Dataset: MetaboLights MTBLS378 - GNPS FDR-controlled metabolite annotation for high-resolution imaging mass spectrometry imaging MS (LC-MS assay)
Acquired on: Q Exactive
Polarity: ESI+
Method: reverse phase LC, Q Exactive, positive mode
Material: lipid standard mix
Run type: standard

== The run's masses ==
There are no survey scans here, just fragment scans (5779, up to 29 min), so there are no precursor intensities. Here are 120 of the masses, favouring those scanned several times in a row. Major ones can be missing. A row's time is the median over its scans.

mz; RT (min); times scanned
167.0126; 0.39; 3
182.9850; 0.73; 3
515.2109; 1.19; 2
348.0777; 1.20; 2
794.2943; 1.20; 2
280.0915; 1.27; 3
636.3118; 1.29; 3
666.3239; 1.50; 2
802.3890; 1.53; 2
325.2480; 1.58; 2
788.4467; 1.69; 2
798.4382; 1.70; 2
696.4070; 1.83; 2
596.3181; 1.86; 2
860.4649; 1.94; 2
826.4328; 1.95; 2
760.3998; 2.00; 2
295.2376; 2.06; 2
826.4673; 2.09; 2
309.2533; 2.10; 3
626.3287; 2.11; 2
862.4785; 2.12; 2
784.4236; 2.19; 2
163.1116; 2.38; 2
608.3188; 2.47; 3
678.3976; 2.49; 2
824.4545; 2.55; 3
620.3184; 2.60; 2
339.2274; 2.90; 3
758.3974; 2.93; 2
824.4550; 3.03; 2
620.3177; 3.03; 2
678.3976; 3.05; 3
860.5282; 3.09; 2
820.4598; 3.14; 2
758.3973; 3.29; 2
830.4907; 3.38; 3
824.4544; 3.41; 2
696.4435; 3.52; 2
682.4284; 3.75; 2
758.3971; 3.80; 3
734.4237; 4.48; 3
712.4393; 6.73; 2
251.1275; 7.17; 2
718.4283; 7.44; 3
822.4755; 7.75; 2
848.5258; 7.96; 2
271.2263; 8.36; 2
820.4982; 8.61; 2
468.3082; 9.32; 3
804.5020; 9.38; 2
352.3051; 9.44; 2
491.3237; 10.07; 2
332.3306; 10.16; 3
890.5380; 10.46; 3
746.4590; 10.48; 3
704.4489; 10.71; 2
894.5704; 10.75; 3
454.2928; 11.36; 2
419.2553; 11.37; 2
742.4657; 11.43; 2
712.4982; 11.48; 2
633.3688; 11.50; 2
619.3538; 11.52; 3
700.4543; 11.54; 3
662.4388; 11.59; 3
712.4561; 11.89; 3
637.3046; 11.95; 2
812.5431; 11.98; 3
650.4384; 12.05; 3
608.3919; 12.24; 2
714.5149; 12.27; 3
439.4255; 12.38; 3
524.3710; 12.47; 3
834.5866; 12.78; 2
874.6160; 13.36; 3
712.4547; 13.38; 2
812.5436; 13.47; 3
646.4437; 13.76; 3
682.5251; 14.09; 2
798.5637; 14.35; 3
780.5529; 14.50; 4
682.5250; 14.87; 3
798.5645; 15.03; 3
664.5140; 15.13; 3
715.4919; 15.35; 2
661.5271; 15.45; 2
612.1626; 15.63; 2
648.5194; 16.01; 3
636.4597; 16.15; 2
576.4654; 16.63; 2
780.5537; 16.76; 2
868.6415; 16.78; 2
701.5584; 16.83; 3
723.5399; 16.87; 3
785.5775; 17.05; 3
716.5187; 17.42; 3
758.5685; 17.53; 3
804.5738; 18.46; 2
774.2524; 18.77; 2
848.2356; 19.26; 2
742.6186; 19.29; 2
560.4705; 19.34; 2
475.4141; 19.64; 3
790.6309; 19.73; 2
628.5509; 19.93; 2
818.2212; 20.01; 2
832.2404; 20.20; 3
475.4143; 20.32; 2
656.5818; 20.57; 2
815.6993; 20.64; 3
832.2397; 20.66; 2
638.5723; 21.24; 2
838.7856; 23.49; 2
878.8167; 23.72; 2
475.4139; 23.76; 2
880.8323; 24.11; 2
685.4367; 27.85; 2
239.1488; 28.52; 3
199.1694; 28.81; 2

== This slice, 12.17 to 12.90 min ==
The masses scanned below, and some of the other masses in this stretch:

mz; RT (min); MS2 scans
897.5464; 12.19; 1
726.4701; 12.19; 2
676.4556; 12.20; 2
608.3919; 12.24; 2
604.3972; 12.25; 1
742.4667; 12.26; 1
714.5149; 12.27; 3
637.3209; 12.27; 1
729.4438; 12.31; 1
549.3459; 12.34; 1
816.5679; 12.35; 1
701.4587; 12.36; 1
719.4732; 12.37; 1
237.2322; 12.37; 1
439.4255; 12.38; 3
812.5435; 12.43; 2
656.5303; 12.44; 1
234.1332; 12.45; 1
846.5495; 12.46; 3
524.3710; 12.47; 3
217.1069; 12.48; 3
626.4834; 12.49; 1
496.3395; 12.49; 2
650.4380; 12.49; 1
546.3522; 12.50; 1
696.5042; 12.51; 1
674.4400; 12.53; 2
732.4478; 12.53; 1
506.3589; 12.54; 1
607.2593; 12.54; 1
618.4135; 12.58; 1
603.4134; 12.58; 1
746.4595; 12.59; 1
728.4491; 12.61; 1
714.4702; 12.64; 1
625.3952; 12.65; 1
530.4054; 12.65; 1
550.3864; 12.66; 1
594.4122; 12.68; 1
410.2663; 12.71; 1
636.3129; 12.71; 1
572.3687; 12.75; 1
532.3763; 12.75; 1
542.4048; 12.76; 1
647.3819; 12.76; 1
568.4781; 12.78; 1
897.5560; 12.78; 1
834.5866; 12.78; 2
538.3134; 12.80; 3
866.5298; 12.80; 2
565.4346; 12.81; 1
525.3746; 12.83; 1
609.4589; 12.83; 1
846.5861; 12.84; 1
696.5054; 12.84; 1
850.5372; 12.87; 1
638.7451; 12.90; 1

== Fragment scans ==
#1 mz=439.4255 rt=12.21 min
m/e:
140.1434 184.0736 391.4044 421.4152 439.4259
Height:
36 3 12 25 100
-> Composition C27H55N2O2+; not identified further.

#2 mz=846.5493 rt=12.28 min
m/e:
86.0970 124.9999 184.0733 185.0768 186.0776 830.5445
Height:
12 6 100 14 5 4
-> Tentatively the lipid PC 36:4;O4 (C44H80NO12P, [M+H]+).

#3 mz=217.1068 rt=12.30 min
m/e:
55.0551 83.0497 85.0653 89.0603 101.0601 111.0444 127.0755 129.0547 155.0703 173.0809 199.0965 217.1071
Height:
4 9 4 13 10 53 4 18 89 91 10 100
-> Neutral losses: H2O to 199.0965. [M+H]+ of C10H16O5; best candidate, uncertain: Lactone G (AA-DEG), O=C1CCCCC(=O)OCCOCCO1.
Candidates for C10H16O5 [M+H]+, with the chance of each:
- Lactone G (AA-DEG), O=C1CCCCC(=O)OCCOCCO1: 62%
- something else: 38%

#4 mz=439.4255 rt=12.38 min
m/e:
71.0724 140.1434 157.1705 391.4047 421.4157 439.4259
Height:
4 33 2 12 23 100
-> Composition C27H55N2O2+; not identified further.

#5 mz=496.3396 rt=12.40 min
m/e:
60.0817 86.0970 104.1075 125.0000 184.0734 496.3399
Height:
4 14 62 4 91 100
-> LPC 16:0, C24H50NO7P, [M+H]+; lysophosphatidylcholine by its class-specific fragments. Branching and the place of the chain on the backbone are not determined.

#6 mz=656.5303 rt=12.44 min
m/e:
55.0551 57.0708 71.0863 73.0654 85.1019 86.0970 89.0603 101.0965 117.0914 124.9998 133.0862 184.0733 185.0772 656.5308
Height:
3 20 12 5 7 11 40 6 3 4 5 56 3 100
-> Low-mass fragments fit 89.0603 C4H9O2+, 86.0970 C5H12N+, 85.1019 C6H13+, 71.0863 C5H11+, 57.0708 C4H9+. Possible markers: 89.0603 (polyethylene glycol unit).

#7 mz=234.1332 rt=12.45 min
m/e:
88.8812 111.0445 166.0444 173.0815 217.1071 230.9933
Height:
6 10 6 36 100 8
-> Lactone G (AA-DEG), O=C1CCCCC(=O)OCCOCCO1 or a close isomer (C10H16O5, [M+NH4]+).
Candidates for C10H16O5 [M+NH4]+, with the chance of each:
- Lactone G (AA-DEG), O=C1CCCCC(=O)OCCOCCO1: 45%
- something else: 55%

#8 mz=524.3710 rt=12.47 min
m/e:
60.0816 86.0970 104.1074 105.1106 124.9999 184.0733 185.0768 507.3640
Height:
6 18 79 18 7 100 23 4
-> LPC 18:0, C26H54NO7P, [M+H]+; lysophosphatidylcholine by its class-specific fragments. Branching and the place of the chain on the backbone are not determined.

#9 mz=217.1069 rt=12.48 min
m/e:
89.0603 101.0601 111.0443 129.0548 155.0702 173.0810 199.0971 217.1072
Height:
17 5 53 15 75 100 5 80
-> Composition C10H17O5+; not identified further.

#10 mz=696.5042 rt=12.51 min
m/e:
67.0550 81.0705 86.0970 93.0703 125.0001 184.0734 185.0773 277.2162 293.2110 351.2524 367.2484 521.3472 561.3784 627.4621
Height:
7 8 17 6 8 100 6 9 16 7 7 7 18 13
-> Low-mass fragments fit 93.0703 C7H9+, 86.0970 C5H12N+, 81.0705 C6H9+, 67.0550 C5H7+.

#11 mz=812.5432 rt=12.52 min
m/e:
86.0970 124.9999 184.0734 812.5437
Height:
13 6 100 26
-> Composition C44H79NO10P+; not identified further.

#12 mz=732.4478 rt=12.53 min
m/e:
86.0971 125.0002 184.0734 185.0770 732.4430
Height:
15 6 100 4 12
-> Best ion formula, uncertain: C37H67NO11P+.

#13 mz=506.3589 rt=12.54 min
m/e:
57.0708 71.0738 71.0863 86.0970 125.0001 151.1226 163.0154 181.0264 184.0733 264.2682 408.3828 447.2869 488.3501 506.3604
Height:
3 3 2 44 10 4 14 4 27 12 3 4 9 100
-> Composition C26H53NO6P+; not identified further.

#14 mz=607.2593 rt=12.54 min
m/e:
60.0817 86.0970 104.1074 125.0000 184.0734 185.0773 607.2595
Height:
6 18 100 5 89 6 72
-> Low-mass fragments fit 104.1074 C5H14NO+, 86.0970 C5H12N+, 60.0817 C3H10N+. Possible markers: 104.1074 (choline).

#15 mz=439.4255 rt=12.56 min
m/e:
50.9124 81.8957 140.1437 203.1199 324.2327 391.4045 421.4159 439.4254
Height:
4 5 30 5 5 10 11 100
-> Composition C27H55N2O2+; not identified further.

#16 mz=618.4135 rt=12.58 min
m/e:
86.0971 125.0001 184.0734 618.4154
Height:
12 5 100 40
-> Lipid: PC 24:2 (C32H60NO8P, [M+H]+).

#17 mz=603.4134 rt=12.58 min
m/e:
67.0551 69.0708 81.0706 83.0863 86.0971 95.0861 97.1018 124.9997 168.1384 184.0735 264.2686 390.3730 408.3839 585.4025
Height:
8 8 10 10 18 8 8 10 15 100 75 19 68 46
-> Low-mass fragments fit 86.0971 C5H12N+, 83.0863 C6H11+, 81.0706 C6H9+, 69.0708 C5H9+, 67.0551 C5H7+.

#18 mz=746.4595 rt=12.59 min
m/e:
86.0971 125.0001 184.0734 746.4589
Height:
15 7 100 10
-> Tentatively the lipid PC 30:4;O3 (C38H68NO11P, [M+H]+).

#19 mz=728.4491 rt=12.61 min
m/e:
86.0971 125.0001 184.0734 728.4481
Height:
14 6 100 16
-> Tentatively the lipid PS 32:4 (C38H66NO10P, [M+H]+).

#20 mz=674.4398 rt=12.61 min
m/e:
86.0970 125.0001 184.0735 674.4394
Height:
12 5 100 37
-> Best ion formula, uncertain: C35H65NO9P+. Class: Glycerophospholipids.

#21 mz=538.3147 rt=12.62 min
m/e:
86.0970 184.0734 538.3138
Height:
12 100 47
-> Tentatively the lipid PC 17:1;O (C25H48NO9P, [M+H]+).

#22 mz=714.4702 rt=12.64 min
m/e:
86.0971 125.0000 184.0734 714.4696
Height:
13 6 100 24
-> Composition C38H69NO9P+; not identified further.

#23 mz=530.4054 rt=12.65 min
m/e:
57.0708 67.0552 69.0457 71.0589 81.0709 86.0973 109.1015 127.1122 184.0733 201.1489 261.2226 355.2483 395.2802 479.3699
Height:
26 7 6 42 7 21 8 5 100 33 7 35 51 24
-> Low-mass fragments fit 127.1122 C8H15O+, 109.1015 C8H13+, 86.0973 C5H12N+, 69.0457 C3H5N2+, 67.0552 C5H7+.

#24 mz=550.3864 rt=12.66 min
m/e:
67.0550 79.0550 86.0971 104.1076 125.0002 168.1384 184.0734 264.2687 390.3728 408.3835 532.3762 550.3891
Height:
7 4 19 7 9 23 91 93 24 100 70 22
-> Lipid: LPC 20:1 (C28H56NO7P, [M+H]+).

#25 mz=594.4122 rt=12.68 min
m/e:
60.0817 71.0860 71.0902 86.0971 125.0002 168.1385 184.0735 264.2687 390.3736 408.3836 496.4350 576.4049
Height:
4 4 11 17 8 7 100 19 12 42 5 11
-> Neutral losses: H2O to 576.4049. Probably PC 22:0, C30H60NO8P, as [M+H]+.

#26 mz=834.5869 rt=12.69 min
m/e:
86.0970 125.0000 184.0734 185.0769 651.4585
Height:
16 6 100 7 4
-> Tentatively the lipid PC 36:2;O3 (C44H84NO11P, [M+H]+).

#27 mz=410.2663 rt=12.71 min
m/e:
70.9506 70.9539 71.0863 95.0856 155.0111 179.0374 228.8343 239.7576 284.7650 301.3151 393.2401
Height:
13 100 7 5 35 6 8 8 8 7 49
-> Best ion formula, uncertain: C19H41NO6P+. Much of the strong signal is not assigned to this ion.

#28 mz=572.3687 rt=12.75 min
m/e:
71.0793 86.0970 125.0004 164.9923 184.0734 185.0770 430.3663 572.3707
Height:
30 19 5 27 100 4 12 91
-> Ion C30H55NO7P+, likely [M+H]+ of C30H54NO7P; structure open.

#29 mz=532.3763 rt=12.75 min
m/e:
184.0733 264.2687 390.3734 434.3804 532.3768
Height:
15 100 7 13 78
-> Best ion formula, uncertain: C28H55NO6P+.
Candidates for C28H54NO6P [M+H]+, with the chance of each:
- CCCCCCCCCCCCCC=CC(O)C(COP1(=O)OCCO1)NC(=O)CCCCCCC: 41%
- something else: 59%

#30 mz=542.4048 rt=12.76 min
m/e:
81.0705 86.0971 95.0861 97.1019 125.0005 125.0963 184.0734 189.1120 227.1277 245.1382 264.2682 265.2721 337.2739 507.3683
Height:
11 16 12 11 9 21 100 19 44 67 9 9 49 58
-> Low-mass fragments fit 97.1019 C7H13+, 95.0861 C7H11+, 86.0971 C5H12N+, 81.0705 C6H9+.

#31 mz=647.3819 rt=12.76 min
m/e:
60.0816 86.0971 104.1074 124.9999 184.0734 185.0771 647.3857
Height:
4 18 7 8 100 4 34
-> Low-mass fragments fit 104.1074 C5H14NO+, 86.0971 C5H12N+. Candidate ion formulas, none certain: C35H56N2O7P+, score 0.09.

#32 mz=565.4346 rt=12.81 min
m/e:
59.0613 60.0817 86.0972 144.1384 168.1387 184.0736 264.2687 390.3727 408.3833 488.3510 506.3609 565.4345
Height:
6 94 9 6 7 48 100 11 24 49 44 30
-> Low-mass fragments fit 168.1387 C10H18NO+, 86.0972 C5H12N+, 60.0817 C3H10N+, 59.0613 C2H7N2+.

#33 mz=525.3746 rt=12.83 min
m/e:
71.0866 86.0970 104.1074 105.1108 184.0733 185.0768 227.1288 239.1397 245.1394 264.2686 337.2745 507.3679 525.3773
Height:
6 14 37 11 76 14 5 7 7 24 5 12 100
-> Neutral losses: H2O to 507.3679. Composition C26H55NO7P+; not identified further. The selected precursor is its M+1 isotope peak.

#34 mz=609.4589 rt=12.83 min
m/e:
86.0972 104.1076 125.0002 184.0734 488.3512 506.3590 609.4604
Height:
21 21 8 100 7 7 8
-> Best ion formula, uncertain: C31H66N2O7P+.

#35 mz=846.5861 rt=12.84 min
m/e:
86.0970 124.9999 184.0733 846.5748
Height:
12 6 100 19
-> Tentatively CCCCCCCCCCCCCCCCC(=O)OC(COC(=O)CCCCCCC1C(O)CC(=O)C1C=CC(O)CCCCC)COP(=O)([O-])OCC[N+](C)(C)C or a related isomer (C45H84NO11P, [M+H]+).

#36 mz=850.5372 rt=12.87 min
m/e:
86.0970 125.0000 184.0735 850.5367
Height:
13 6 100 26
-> Lipid: PC 42:12 (C50H76NO8P, [M+H]+).

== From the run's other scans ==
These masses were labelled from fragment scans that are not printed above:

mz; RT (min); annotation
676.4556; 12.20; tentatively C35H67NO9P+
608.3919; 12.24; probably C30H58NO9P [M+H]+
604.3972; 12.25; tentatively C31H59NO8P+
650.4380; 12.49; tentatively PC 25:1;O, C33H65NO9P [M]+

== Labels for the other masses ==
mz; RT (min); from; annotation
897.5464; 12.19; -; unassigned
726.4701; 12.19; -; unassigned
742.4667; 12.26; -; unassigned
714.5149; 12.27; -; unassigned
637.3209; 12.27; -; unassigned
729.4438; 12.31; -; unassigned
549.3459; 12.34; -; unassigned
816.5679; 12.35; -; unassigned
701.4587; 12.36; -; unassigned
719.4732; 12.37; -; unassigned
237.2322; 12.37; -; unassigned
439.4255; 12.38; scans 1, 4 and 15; probably C27H55N2O2+
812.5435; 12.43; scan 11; C44H79NO10P+
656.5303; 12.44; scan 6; unassigned
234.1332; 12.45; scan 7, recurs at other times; Lactone G (AA-DEG) or an isomer, C10H16O5 [M+NH4]+, usually a lab contaminant (perhaps background, or a peak's tail)
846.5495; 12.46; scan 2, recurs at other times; tentatively PC 36:4;O4, C44H80NO12P [M+H]+ (perhaps background, or a peak's tail)
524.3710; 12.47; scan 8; LPC 18:0, C26H54NO7P [M+H]+
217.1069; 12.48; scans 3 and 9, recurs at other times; tentatively Lactone G (AA-DEG), C10H16O5 [M+H]+, usually a lab contaminant (perhaps background, or a peak's tail)
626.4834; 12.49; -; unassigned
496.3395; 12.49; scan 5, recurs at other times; LPC 16:0, C24H50NO7P [M+H]+ (perhaps background, or a peak's tail)
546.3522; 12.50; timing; probably [M+Na]+ of the molecule that gives 524.3710 (LPC 18:0)
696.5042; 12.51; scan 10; unassigned
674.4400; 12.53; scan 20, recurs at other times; tentatively C35H65NO9P+ (perhaps background, or a peak's tail)
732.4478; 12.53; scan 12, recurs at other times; tentatively C37H67NO11P+ (perhaps background, or a peak's tail)
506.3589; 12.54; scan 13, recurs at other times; C26H53NO6P+ (perhaps background, or a peak's tail)
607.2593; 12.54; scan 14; unassigned
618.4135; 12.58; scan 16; PC 24:2, C32H60NO8P [M+H]+
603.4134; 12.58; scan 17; unassigned
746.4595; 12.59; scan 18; tentatively PC 30:4;O3, C38H68NO11P [M+H]+
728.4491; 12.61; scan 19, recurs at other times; tentatively PS 32:4, C38H66NO10P [M+H]+ (perhaps background, or a peak's tail)
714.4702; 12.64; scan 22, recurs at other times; C38H69NO9P+ (perhaps background, or a peak's tail)
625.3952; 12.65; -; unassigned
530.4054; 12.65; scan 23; unassigned
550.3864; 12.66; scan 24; LPC 20:1, C28H56NO7P [M+H]+
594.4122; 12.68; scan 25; likely PC 22:0, C30H60NO8P [M+H]+
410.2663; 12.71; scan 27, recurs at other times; tentatively C19H41NO6P+ (the spectrum may be mixed) (perhaps background, or a peak's tail)
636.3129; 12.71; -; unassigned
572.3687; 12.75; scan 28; probably C30H54NO7P [M+H]+
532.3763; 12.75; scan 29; tentatively C28H55NO6P+
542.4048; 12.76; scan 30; unassigned
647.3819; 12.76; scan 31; unassigned
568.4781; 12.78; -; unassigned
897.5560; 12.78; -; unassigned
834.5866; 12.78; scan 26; tentatively PC 36:2;O3, C44H84NO11P [M+H]+
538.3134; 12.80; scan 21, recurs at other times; tentatively PC 17:1;O, C25H48NO9P [M+H]+ (perhaps background, or a peak's tail)
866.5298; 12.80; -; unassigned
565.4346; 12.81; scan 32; unassigned
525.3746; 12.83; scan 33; perhaps an isotope peak of C26H55NO7P+
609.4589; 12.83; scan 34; tentatively C31H66N2O7P+
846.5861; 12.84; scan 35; tentatively CCCCCCCCCCCCCCCCC(=O)OC(COC(=O)CCCCCCC1C(O)CC(=O)C1C=CC(O)CCCCC)COP(=O)([O-])OCC[N+](C)(C)C or an isomer, C45H84NO11P [M+H]+
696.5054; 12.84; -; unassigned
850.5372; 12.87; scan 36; PC 42:12, C50H76NO8P [M+H]+
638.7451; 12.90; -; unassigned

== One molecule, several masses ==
- At 12.47 min, 2 masses probably come from one molecule, LPC 18:0 (C26H54NO7P): 524.3710 [M+H]+ and 546.3522 [M+Na]+.